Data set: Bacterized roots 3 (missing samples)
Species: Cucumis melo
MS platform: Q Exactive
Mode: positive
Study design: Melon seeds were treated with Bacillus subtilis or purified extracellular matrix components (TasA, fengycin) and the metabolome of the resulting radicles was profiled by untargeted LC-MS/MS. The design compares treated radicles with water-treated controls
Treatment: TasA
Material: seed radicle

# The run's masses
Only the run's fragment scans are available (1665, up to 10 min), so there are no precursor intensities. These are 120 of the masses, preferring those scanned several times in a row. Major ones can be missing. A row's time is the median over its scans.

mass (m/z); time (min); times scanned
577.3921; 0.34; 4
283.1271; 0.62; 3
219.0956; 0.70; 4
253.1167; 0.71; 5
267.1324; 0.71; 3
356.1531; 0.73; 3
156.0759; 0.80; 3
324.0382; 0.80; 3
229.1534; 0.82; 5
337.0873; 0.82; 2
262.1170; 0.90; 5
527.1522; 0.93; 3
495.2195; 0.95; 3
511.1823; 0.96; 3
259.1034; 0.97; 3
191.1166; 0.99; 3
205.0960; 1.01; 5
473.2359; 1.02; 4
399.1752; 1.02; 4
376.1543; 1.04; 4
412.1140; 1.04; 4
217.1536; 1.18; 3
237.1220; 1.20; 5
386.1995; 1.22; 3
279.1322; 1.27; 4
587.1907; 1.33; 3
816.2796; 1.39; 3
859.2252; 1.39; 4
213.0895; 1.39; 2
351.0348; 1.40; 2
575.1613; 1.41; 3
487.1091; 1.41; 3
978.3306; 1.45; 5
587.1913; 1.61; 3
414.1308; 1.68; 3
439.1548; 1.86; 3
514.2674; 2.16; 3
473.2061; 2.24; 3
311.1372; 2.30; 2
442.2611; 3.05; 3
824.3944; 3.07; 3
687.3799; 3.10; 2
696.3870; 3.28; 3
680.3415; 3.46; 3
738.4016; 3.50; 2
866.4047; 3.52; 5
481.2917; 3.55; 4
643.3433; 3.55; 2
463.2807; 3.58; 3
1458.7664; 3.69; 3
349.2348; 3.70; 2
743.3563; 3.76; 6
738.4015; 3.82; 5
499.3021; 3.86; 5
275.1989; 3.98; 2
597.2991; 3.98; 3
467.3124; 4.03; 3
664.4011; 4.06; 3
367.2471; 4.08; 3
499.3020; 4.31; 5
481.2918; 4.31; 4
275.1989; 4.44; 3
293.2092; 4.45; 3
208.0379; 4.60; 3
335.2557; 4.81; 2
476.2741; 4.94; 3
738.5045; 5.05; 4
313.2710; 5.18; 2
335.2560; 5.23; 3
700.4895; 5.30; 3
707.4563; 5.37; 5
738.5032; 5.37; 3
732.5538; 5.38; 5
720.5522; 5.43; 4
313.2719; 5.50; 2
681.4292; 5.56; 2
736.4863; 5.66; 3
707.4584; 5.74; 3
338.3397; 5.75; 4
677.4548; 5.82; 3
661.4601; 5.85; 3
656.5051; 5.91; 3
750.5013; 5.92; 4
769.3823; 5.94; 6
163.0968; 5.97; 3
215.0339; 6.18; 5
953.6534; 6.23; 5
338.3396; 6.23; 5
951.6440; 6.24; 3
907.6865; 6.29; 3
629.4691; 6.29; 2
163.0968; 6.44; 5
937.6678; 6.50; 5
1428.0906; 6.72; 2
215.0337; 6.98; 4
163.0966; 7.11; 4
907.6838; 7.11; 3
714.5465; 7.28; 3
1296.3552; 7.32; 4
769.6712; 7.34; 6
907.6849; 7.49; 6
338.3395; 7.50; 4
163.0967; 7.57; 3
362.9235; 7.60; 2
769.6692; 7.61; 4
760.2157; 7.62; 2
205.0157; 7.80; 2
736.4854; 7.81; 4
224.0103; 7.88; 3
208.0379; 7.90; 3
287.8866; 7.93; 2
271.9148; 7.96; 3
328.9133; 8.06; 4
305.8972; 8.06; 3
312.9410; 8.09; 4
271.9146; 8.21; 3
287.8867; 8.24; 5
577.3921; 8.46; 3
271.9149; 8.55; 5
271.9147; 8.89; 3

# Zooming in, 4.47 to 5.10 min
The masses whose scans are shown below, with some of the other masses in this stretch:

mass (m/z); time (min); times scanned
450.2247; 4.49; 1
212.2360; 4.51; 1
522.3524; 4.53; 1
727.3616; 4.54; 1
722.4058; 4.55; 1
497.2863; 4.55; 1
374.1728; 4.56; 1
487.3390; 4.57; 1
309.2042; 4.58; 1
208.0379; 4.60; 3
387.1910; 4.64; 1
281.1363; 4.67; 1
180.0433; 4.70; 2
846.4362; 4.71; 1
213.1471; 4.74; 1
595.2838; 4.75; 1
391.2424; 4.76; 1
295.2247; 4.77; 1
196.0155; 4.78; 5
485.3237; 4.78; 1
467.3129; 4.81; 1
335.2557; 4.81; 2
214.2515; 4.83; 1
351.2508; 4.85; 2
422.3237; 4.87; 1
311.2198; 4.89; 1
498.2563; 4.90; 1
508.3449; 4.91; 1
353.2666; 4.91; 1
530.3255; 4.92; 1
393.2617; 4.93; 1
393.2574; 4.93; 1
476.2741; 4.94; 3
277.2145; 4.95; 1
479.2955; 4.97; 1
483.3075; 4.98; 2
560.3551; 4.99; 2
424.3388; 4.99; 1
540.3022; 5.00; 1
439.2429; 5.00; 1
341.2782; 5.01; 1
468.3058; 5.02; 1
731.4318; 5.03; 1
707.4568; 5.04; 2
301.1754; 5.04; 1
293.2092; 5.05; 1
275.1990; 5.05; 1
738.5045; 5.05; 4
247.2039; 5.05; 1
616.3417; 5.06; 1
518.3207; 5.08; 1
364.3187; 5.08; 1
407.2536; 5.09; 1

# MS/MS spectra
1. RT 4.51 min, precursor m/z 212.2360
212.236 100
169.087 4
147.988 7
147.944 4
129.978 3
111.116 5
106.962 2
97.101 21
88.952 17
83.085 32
Composition C14H30N+; not identified further.
Peaks: 83.085: C6H11+ | 97.101: C7H13+ | 111.116: C8H15+ | 212.236: precursor

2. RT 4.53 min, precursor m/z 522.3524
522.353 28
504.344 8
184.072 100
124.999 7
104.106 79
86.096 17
lysophosphatidylcholine; LPC 18:1; C26H52NO7P; [M+H]+. Double-bond position and branching are not determined.
Peaks: 86.096: C5H12N+ | 104.106: C5H14NO+ | 124.999: C2H6O4P+ | 184.072: C5H15NO4P+ | 504.344: C26H51NO6P+ | 522.353: precursor

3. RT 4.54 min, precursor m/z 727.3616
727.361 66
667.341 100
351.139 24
Composition C38H56NaO12+; not identified further.
Peaks: 351.139: C16H24NaO7+ | 667.341: C36H52NaO10+ | 727.361: precursor
Structure candidates for C38H56O12 [M+Na]+, most likely first: CC(=O)OC1CC23CC24CCC(OC2OC(CO)C(O)C(O)C2O)C(C)(C)C4CC=C3C2(C)CC3(O)OC(C(=O)C4OC4(C)C)C(C)C3C12C: 22% | CC(=O)OC1CC23CC24CCC(OC2OC(C(O)CO)C(O)C2O)C(C)(C)C4CC=C3C2(C)C1(C)CC1C(C)C(C(=O)C3OC3(C)C)OC12O: 7% | something else: 71%

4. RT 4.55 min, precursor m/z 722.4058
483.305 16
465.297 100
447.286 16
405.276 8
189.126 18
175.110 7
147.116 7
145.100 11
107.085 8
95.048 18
Likely formula C38H56O12 ([M+NH4]+, ion C38H60NO12+).
Peaks: 95.048: C6H7O+ | 107.085: C8H11+ | 145.100: C11H13+ | 147.116: C11H15+ | 175.110: C12H15O+ | 189.126: C13H17O+ | 405.276: C28H37O2+ | 465.297: C30H41O4+ | 483.305: C30H43O5+
Structure candidates for C38H56O12 [M+NH4]+, most likely first: CC(=O)OC(C)(C)C=CC(=O)C(C)C1C(O)CC2(C)C3CC=C4C(CC(OC5OC(CO)C(O)C(O)C5O)C(=O)C4(C)C)C3(C)C(=O)CC12C (in silico): 14% | CC(=O)OC(C)(C)C=CC(=O)C(C)(O)C1C(O)CC2(C)C3CC=C4C(C=C(OC5OC(CO)C(O)C(O)C5O)C(=O)C4(C)C)C3(C)CCC12C: 4% | something else: 82%

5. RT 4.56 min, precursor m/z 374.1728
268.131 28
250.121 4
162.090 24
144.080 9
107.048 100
Tentative composition C24H24NO3+.
Peaks: 107.048: C7H7O+ | 144.080: C10H10N+ | 162.090: C10H12NO+ | 250.121: C17H16NO+ | 268.131: C17H18NO2+

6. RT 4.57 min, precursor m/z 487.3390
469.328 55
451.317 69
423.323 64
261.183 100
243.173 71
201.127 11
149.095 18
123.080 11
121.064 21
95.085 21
Composition C30H47O5+; not identified further.
Peaks: 95.085: C7H11+ | 121.064: C8H9O+ | 123.080: C8H11O+ | 149.095: C10H13O+ | 201.127: C14H17O+ | 243.173: C17H23O+ | 261.183: C17H25O2+ | 423.323: C29H43O2+ | 451.317: C30H43O3+ | 469.328: C30H45O4+

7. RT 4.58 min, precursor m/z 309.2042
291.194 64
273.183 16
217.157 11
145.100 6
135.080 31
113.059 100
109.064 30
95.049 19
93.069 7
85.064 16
Composition C18H29O4+; not identified further.
Peaks: 85.064: C5H9O+ | 93.069: C7H9+ | 95.049: C6H7O+ | 109.064: C7H9O+ | 113.059: C6H9O2+ | 135.080: C9H11O+ | 145.100: C11H13+ | 217.157: C15H21O+ | 273.183: C18H25O2+ | 291.194: C18H27O3+
Structure candidates for C18H28O4 [M+H]+, most likely first: 9-L1-PhytoP (LMFA02030005), CCC1=C(C=CC(O)CCCCCCCC(=O)O)CCC1=O: 11% | something else: 89%

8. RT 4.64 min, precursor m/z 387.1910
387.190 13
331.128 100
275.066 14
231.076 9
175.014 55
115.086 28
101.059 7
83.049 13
Tentative composition C21H27N2O5+. A better scan would help confirm this.

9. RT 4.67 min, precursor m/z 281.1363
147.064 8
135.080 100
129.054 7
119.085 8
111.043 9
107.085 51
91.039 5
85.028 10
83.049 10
Composition C15H21O5+; not identified further.
Peaks: 83.049: C5H7O+ | 85.028: C4H5O2+ | 91.039: C3H7O3+ | 107.085: C8H11+ | 111.043: C6H7O2+ | 119.085: C9H11+ | 129.054: C6H9O3+ | 135.080: C9H11O+ | 147.064: C6H11O4+
Structure candidates for C15H22O6 [M+H-H2O]+, most likely first: Cc1ccc(C2OC(CO)C(O)C(C(O)CO)O2)cc1C: 9% | Cc1ccc(C2OCC(O)C(C(O)C(O)CO)O2)c(C)c1: 5% | something else: 86%

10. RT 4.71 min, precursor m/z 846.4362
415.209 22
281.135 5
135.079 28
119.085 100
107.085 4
By mass alone: 135.079 C9H11O+, 119.085 C9H11+.

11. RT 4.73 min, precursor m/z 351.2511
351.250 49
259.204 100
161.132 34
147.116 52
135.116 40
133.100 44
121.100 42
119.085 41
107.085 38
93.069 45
Likely formula C21H34O4 ([M+H]+, ion C21H35O4+).
Peaks: 93.069: C7H9+ | 107.085: C8H11+ | 119.085: C9H11+ | 121.100: C9H13+ | 133.100: C10H13+ | 135.116: C10H15+ | 147.116: C11H15+ | 161.132: C12H17+ | 259.204: C18H27O+ | 351.250: precursor

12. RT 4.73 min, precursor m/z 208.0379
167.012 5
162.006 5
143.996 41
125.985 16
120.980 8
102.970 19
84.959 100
Likely calcium adduct ion: CaC7H10N3O2+.

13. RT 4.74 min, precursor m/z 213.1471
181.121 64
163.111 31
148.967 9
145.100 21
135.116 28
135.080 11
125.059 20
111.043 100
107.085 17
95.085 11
Composition C12H21O3+; not identified further.
Peaks: 95.085: C7H11+ | 107.085: C8H11+ | 111.043: C6H7O2+ | 125.059: C7H9O2+ | 135.080: C9H11O+ | 135.116: C10H15+ | 145.100: C11H13+ | 163.111: C11H15O+ | 181.121: C11H17O2+

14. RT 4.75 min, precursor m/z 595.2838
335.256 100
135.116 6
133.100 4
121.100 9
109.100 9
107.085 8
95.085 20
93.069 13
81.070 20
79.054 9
Likely the lipid LPI 18:3 (C27H47O12P, [M+H]+).
Peaks: 79.054: C6H7+ | 81.070: C6H9+ | 93.069: C7H9+ | 95.085: C7H11+ | 107.085: C8H11+ | 109.100: C8H13+ | 121.100: C9H13+ | 133.100: C10H13+ | 135.116: C10H15+ | 335.256: C21H35O3+

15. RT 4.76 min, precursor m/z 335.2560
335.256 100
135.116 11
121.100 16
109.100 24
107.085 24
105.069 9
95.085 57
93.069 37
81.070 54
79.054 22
Composition C21H35O3+; not identified further.
Peaks: 79.054: C6H7+ | 81.070: C6H9+ | 93.069: C7H9+ | 95.085: C7H11+ | 105.069: C8H9+ | 107.085: C8H11+ | 109.100: C8H13+ | 121.100: C9H13+ | 135.116: C10H15+ | 335.256: precursor

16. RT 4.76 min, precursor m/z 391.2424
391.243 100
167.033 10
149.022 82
Likely formula C21H36O5 ([M+Na]+, ion C21H36NaO5+).
Peaks: 149.022: C8H5O3+ | 167.033: C8H7O4+ | 391.243: precursor
Structure candidates for C21H36O5 [M+Na]+, most likely first: CCCCCCCc1ccc(OCCOCCOCCOCCO)cc1 (in silico): 14% | OCCCCCCCCCc1ccc(OCCOCCOCCO)cc1 (in silico): 5% | something else: 81%

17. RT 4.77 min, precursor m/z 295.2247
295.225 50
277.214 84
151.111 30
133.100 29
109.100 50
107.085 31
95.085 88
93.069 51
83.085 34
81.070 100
Composition C18H31O3+; not identified further.
Peaks: 81.070: C6H9+ | 83.085: C6H11+ | 93.069: C7H9+ | 95.085: C7H11+ | 107.085: C8H11+ | 109.100: C8H13+ | 133.100: C10H13+ | 151.111: C10H15O+ | 277.214: C18H29O2+ | 295.225: precursor

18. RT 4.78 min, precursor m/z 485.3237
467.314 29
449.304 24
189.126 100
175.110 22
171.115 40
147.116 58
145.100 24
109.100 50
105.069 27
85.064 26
Composition C30H45O5+; not identified further.
Peaks: 85.064: C5H9O+ | 105.069: C8H9+ | 109.100: C8H13+ | 145.100: C11H13+ | 147.116: C11H15+ | 171.115: C13H15+ | 175.110: C12H15O+ | 189.126: C13H17O+ | 449.304: C30H41O3+ | 467.314: C30H43O4+

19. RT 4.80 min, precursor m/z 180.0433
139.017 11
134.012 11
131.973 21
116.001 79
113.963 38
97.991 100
Likely calcium adduct ion: CaC6H10N3O+.

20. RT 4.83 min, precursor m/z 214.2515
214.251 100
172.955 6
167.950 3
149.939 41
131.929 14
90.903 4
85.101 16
Tentative composition C14H32N+.

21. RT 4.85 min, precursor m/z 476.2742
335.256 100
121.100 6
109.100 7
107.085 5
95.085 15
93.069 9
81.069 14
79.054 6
LPE 18:3, C23H42NO7P, [M+H]+; lysophosphatidylethanolamine by its class-specific fragments.
Peaks: 79.054: C6H7+ | 81.069: C6H9+ | 93.069: C7H9+ | 95.085: C7H11+ | 107.085: C8H11+ | 109.100: C8H13+ | 121.100: C9H13+ | 335.256: C21H35O3+

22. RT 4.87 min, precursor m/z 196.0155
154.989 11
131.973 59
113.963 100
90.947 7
Likely inorganic or metal-containing ion.

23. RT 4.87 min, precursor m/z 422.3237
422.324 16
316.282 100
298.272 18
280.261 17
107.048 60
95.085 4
Level 4: C25H44NO4+.
Peaks: 95.085: C7H11+ | 107.048: C7H7O+ | 280.261: C18H34NO+ | 298.272: C18H36NO2+ | 316.282: C18H38NO3+ | 422.324: precursor

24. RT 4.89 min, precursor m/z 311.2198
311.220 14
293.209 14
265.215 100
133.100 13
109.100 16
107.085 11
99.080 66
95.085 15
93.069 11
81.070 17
Likely formula C18H30O4 ([M+H]+, ion C18H31O4+).
Peaks: 81.070: C6H9+ | 93.069: C7H9+ | 95.085: C7H11+ | 99.080: C6H11O+ | 107.085: C8H11+ | 109.100: C8H13+ | 133.100: C10H13+ | 265.215: C17H29O2+ | 293.209: C18H29O3+ | 311.220: precursor

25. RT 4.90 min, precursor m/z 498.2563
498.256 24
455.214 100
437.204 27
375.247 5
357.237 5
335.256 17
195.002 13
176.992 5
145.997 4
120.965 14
Appears at about the same time as scan 21, and the two masses fit one molecule, C23H42NO7P, as [M+H]+ there and [M+Na]+ here. Tentatively the lipid LPE 18:3 (C23H42NO7P, [M+Na]+).
Peaks: 145.997: C2H6NNaO3P+ | 176.992: C3H7NaO5P+ | 195.002: C3H9NaO6P+ | 335.256: C21H35O3+ | 357.237: C21H34NaO3+ | 375.247: C21H36NaO4+ | 437.204: C21H35NaO6P+ | 455.214: C21H37NaO7P+ | 498.256: precursor

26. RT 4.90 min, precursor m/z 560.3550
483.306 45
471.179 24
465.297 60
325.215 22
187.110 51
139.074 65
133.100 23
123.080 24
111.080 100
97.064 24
Likely formula C32H46O7 ([M+NH4]+, ion C32H50NO7+). Likely class: Steroids and steroid derivatives.
Peaks: 97.064: C6H9O+ | 111.080: C7H11O+ | 123.080: C8H11O+ | 133.100: C10H13+ | 139.074: C8H11O2+ | 187.110: C13H15O+ | 325.215: C22H29O2+ | 465.297: C30H41O4+ | 483.306: C30H43O5+
Structure candidates for C32H46O7 [M+NH4]+, most likely first: CC(=O)OC(C)(C)C=CC(=O)C(C)(O)C1C(O)CC2(C)C3CC=C4C(C=C(O)CC4(C)C)C3(C)C(=O)CC12C: 21% | CC(=O)OC(C)(C)C=CC(=O)C(C)(O)C1C(O)CC2(C)C3CC=C4C(C=C(O)C(=O)C4(C)C)C3(C)CCC12C: 15% | 16-deoxycucurbitacin B, CC(=O)OC(C)(C)C=CC(=O)C(C)(O)C1CCC2(C)C3CC=C4C(CC(O)C(=O)C4(C)C)C3(C)C(=O)CC12C: 10% | something else: 54%

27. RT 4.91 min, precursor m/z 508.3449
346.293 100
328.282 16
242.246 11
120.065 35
Best formula C25H49NO9 as [M+H]+; not identified further.
Peaks: 120.065: C4H10NO3+ | 242.246: C15H32NO+ | 328.282: C19H38NO3+ | 346.293: C19H40NO4+

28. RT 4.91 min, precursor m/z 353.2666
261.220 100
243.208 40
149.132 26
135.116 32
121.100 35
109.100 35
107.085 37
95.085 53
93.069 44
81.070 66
Tentatively the lipid MG 18:3 (C21H36O4, [M+H]+).
Peaks: 81.070: C6H9+ | 93.069: C7H9+ | 95.085: C7H11+ | 107.085: C8H11+ | 109.100: C8H13+ | 121.100: C9H13+ | 135.116: C10H15+ | 149.132: C11H17+ | 243.208: C18H27+ | 261.220: C18H29O+

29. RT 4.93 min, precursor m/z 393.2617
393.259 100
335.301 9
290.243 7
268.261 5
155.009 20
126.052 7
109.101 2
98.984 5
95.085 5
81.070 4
By mass alone: 109.101 C8H13+, 95.085 C7H11+, 81.070 C6H9+.

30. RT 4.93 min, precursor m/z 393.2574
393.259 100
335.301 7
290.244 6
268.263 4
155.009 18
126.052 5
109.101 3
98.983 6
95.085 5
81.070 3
By mass alone: 109.101 C8H13+, 95.085 C7H11+, 81.070 C6H9+.

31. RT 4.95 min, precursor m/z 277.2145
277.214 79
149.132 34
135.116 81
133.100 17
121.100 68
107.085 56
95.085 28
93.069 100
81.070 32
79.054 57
Composition C18H29O2+; not identified further.
Peaks: 79.054: C6H7+ | 81.070: C6H9+ | 93.069: C7H9+ | 95.085: C7H11+ | 107.085: C8H11+ | 121.100: C9H13+ | 133.100: C10H13+ | 135.116: C10H15+ | 149.132: C11H17+ | 277.214: precursor

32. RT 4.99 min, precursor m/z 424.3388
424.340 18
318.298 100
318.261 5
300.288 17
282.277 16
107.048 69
Composition C25H46NO4+; not identified further.
Peaks: 107.048: C7H7O+ | 282.277: C18H36NO+ | 300.288: C18H38NO2+ | 318.261: C17H36NO4+ | 318.298: C18H40NO3+ | 424.340: precursor

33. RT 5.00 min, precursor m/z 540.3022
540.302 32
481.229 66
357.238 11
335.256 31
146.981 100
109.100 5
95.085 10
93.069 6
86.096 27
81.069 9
Tentatively the lipid LPC 18:3 (C26H48NO7P, [M+Na]+).
Peaks: 81.069: C6H9+ | 86.096: C5H12N+ | 93.069: C7H9+ | 95.085: C7H11+ | 109.100: C8H13+ | 146.981: C2H5NaO4P+ | 335.256: C21H35O3+ | 481.229: C23H39NaO7P+ | 540.302: precursor

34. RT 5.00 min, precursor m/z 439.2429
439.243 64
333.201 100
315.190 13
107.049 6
Likely formula C25H36O5 ([M+Na]+, ion C25H36NaO5+).
Peaks: 107.049: C7H7O+ | 315.190: C18H28NaO3+ | 333.201: C18H30NaO4+ | 439.243: precursor
Structure candidates for C25H36O5 [M+Na]+, most likely first: manoalide, CC(=CCCC1=CCC(C2=CC(=O)OC2O)OC1O)CCC1=C(C)CCCC1(C)C: 33% | CC(=CCCC(C=O)=CCC(O)C1=CC(=O)OC1O)CCC1=C(C)CCCC1(C)C: 5% | something else: 62%

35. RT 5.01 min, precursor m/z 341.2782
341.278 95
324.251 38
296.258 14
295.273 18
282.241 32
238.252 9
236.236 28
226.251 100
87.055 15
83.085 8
Likely formula C19H36N2O3 ([M+H]+, ion C19H37N2O3+). Likely class: Carboxylic acids and derivatives.
Peaks: 83.085: C6H11+ | 87.055: C3H7N2O+ | 226.251: C15H32N+ | 236.236: C16H30N+ | 238.252: C16H32N+ | 282.241: C17H32NO2+ | 295.273: C18H35N2O+ | 296.258: C18H34NO2+ | 324.251: C19H34NO3+ | 341.278: precursor
Structure candidates for C19H36N2O3 [M+H]+, most likely first: CCCCCCC=CCCCCCCCNC(CC(N)=O)C(=O)O (in silico): 15% | something else: 85%

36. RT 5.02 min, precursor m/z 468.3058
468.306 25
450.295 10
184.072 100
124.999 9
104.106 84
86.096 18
[M+H]+ of LPC 14:0, C22H46NO7P (rule-based lipid annotation).
Peaks: 86.096: C5H12N+ | 104.106: C5H14NO+ | 124.999: C2H6O4P+ | 184.072: C5H15NO4P+ | 450.295: C22H45NO6P+ | 468.306: precursor

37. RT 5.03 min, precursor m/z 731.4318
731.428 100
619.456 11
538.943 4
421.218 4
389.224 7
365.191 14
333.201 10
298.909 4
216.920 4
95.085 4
By mass alone: 95.085 C7H11+.

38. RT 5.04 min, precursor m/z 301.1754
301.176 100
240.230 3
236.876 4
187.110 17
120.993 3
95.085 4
Tentative composition C17H26NaO3+.
Peaks: 95.085: C7H11+ | 187.110: C13H15O+ | 301.176: precursor
Structure candidates for C17H26O3 [M+Na]+, most likely first: Panowamycin B, Cc1ccc2c(c1)C(CCO)OC(C(C)C(C)O)C2C: 12% | something else: 88%

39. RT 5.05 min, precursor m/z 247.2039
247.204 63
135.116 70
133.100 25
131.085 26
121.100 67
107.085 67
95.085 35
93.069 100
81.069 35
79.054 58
Composition C17H27O+; not identified further.
Peaks: 79.054: C6H7+ | 81.069: C6H9+ | 93.069: C7H9+ | 95.085: C7H11+ | 107.085: C8H11+ | 121.100: C9H13+ | 131.085: C10H11+ | 133.100: C10H13+ | 135.116: C10H15+ | 247.204: precursor

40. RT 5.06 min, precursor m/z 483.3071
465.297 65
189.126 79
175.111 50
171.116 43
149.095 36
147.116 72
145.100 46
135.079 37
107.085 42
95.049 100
Composition C30H43O5+; not identified further.
Peaks: 95.049: C6H7O+ | 107.085: C8H11+ | 135.079: C9H11O+ | 145.100: C11H13+ | 147.116: C11H15+ | 149.095: C10H13O+ | 171.116: C13H15+ | 175.111: C12H15O+ | 189.126: C13H17O+ | 465.297: C30H41O4+

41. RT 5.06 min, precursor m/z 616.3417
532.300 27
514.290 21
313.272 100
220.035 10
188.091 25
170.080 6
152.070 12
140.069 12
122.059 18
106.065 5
Likely formula C27H54NO12P ([M+H]+, ion C27H55NO12P+). Likely class: Glycerophospholipids.
Peaks: 106.065: C7H8N+ | 122.059: C7H8NO+ | 140.069: C7H10NO2+ | 152.070: C8H10NO2+ | 170.080: C8H12NO3+ | 188.091: C8H14NO4+ | 220.035: C7H11NO5P+ | 313.272: C19H37O3+ | 514.290: C26H45NO7P+ | 532.300: C26H47NO8P+
Structure candidates for C27H54NO12P [M+H]+, most likely first: CCCCCCCCCCCCCCCC(=O)OCC(O)COP(=O)(O)OCCNCC1(O)OCC(O)C(O)C1O: 41% | CCCCCCCCCCCCCCCC(=O)OC(CO)COP(=O)(O)OCCNCC1(O)OCC(O)C(O)C1O: 13% | something else: 46%

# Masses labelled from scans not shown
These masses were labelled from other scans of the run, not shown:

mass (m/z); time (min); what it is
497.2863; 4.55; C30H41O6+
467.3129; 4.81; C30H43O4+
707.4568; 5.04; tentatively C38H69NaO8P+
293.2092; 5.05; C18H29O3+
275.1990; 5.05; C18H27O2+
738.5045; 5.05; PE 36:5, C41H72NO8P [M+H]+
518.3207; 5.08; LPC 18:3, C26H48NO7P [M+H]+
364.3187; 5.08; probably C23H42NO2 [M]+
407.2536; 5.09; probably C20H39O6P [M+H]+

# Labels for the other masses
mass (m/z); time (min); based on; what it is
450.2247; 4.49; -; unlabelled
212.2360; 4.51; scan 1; C14H30N+
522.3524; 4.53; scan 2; LPC 18:1, C26H52NO7P [M+H]+
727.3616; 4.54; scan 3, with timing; probably [M+Na]+ of the molecule that gives 722.4058 (C38H56O12)
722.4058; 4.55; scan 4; probably C38H56O12 [M+NH4]+
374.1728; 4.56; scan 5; tentatively C24H24NO3+
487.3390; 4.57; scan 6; C30H47O5+
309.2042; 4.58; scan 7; C18H29O4+
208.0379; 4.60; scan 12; probably a calcium adduct ion
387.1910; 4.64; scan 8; tentatively C21H27N2O5+
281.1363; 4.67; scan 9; C15H21O5+
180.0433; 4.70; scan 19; probably a calcium adduct ion
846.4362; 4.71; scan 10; unlabelled
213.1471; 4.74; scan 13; C12H21O3+
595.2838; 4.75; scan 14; likely LPI 18:3, C27H47O12P [M+H]+
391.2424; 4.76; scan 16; probably C21H36O5 [M+Na]+
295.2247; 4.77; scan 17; C18H31O3+
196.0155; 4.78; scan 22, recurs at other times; probably an inorganic or metal-containing ion (perhaps background, or a peak's tail)
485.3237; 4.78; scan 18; C30H45O5+
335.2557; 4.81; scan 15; C21H35O3+
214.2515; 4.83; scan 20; tentatively C14H32N+
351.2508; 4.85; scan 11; probably C21H34O4 [M+H]+
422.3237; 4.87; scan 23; C25H44NO4+
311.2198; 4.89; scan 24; probably C18H30O4 [M+H]+
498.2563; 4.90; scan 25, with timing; probably [M+Na]+ of the molecule that gives 476.2741 (LPE 18:3)
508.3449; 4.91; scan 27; probably C25H49NO9 [M+H]+
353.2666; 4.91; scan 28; tentatively MG 18:3, C21H36O4 [M+H]+
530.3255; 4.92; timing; probably [M+Na]+ of the molecule that gives 508.3449 (C25H49NO9)
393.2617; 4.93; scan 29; unlabelled
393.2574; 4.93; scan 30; unlabelled
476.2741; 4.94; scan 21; LPE 18:3, C23H42NO7P [M+H]+
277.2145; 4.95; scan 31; C18H29O2+
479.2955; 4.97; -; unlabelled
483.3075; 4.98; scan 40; C30H43O5+
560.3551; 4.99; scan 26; probably C32H46O7 [M+NH4]+
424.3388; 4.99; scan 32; C25H46NO4+
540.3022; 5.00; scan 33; tentatively LPC 18:3, C26H48NO7P [M+Na]+
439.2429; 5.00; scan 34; probably C25H36O5 [M+Na]+
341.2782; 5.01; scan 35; probably C19H36N2O3 [M+H]+
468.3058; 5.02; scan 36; LPC 14:0, C22H46NO7P [M+H]+
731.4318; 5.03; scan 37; unlabelled
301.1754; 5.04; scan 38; tentatively C17H26NaO3+
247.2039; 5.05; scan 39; C17H27O+
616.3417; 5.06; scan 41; probably C27H54NO12P [M+H]+

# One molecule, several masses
- At 4.55 min, 2 masses probably come from one molecule, C38H56O12: 722.4058 [M+NH4]+ and 727.3616 [M+Na]+.
- At 4.91 min, 2 masses probably come from one molecule, C25H49NO9: 508.3449 [M+H]+ and 530.3255 [M+Na]+.
- At 4.94 min, 2 masses probably come from one molecule, LPE 18:3 (C23H42NO7P): 476.2741 [M+H]+ and 498.2563 [M+Na]+.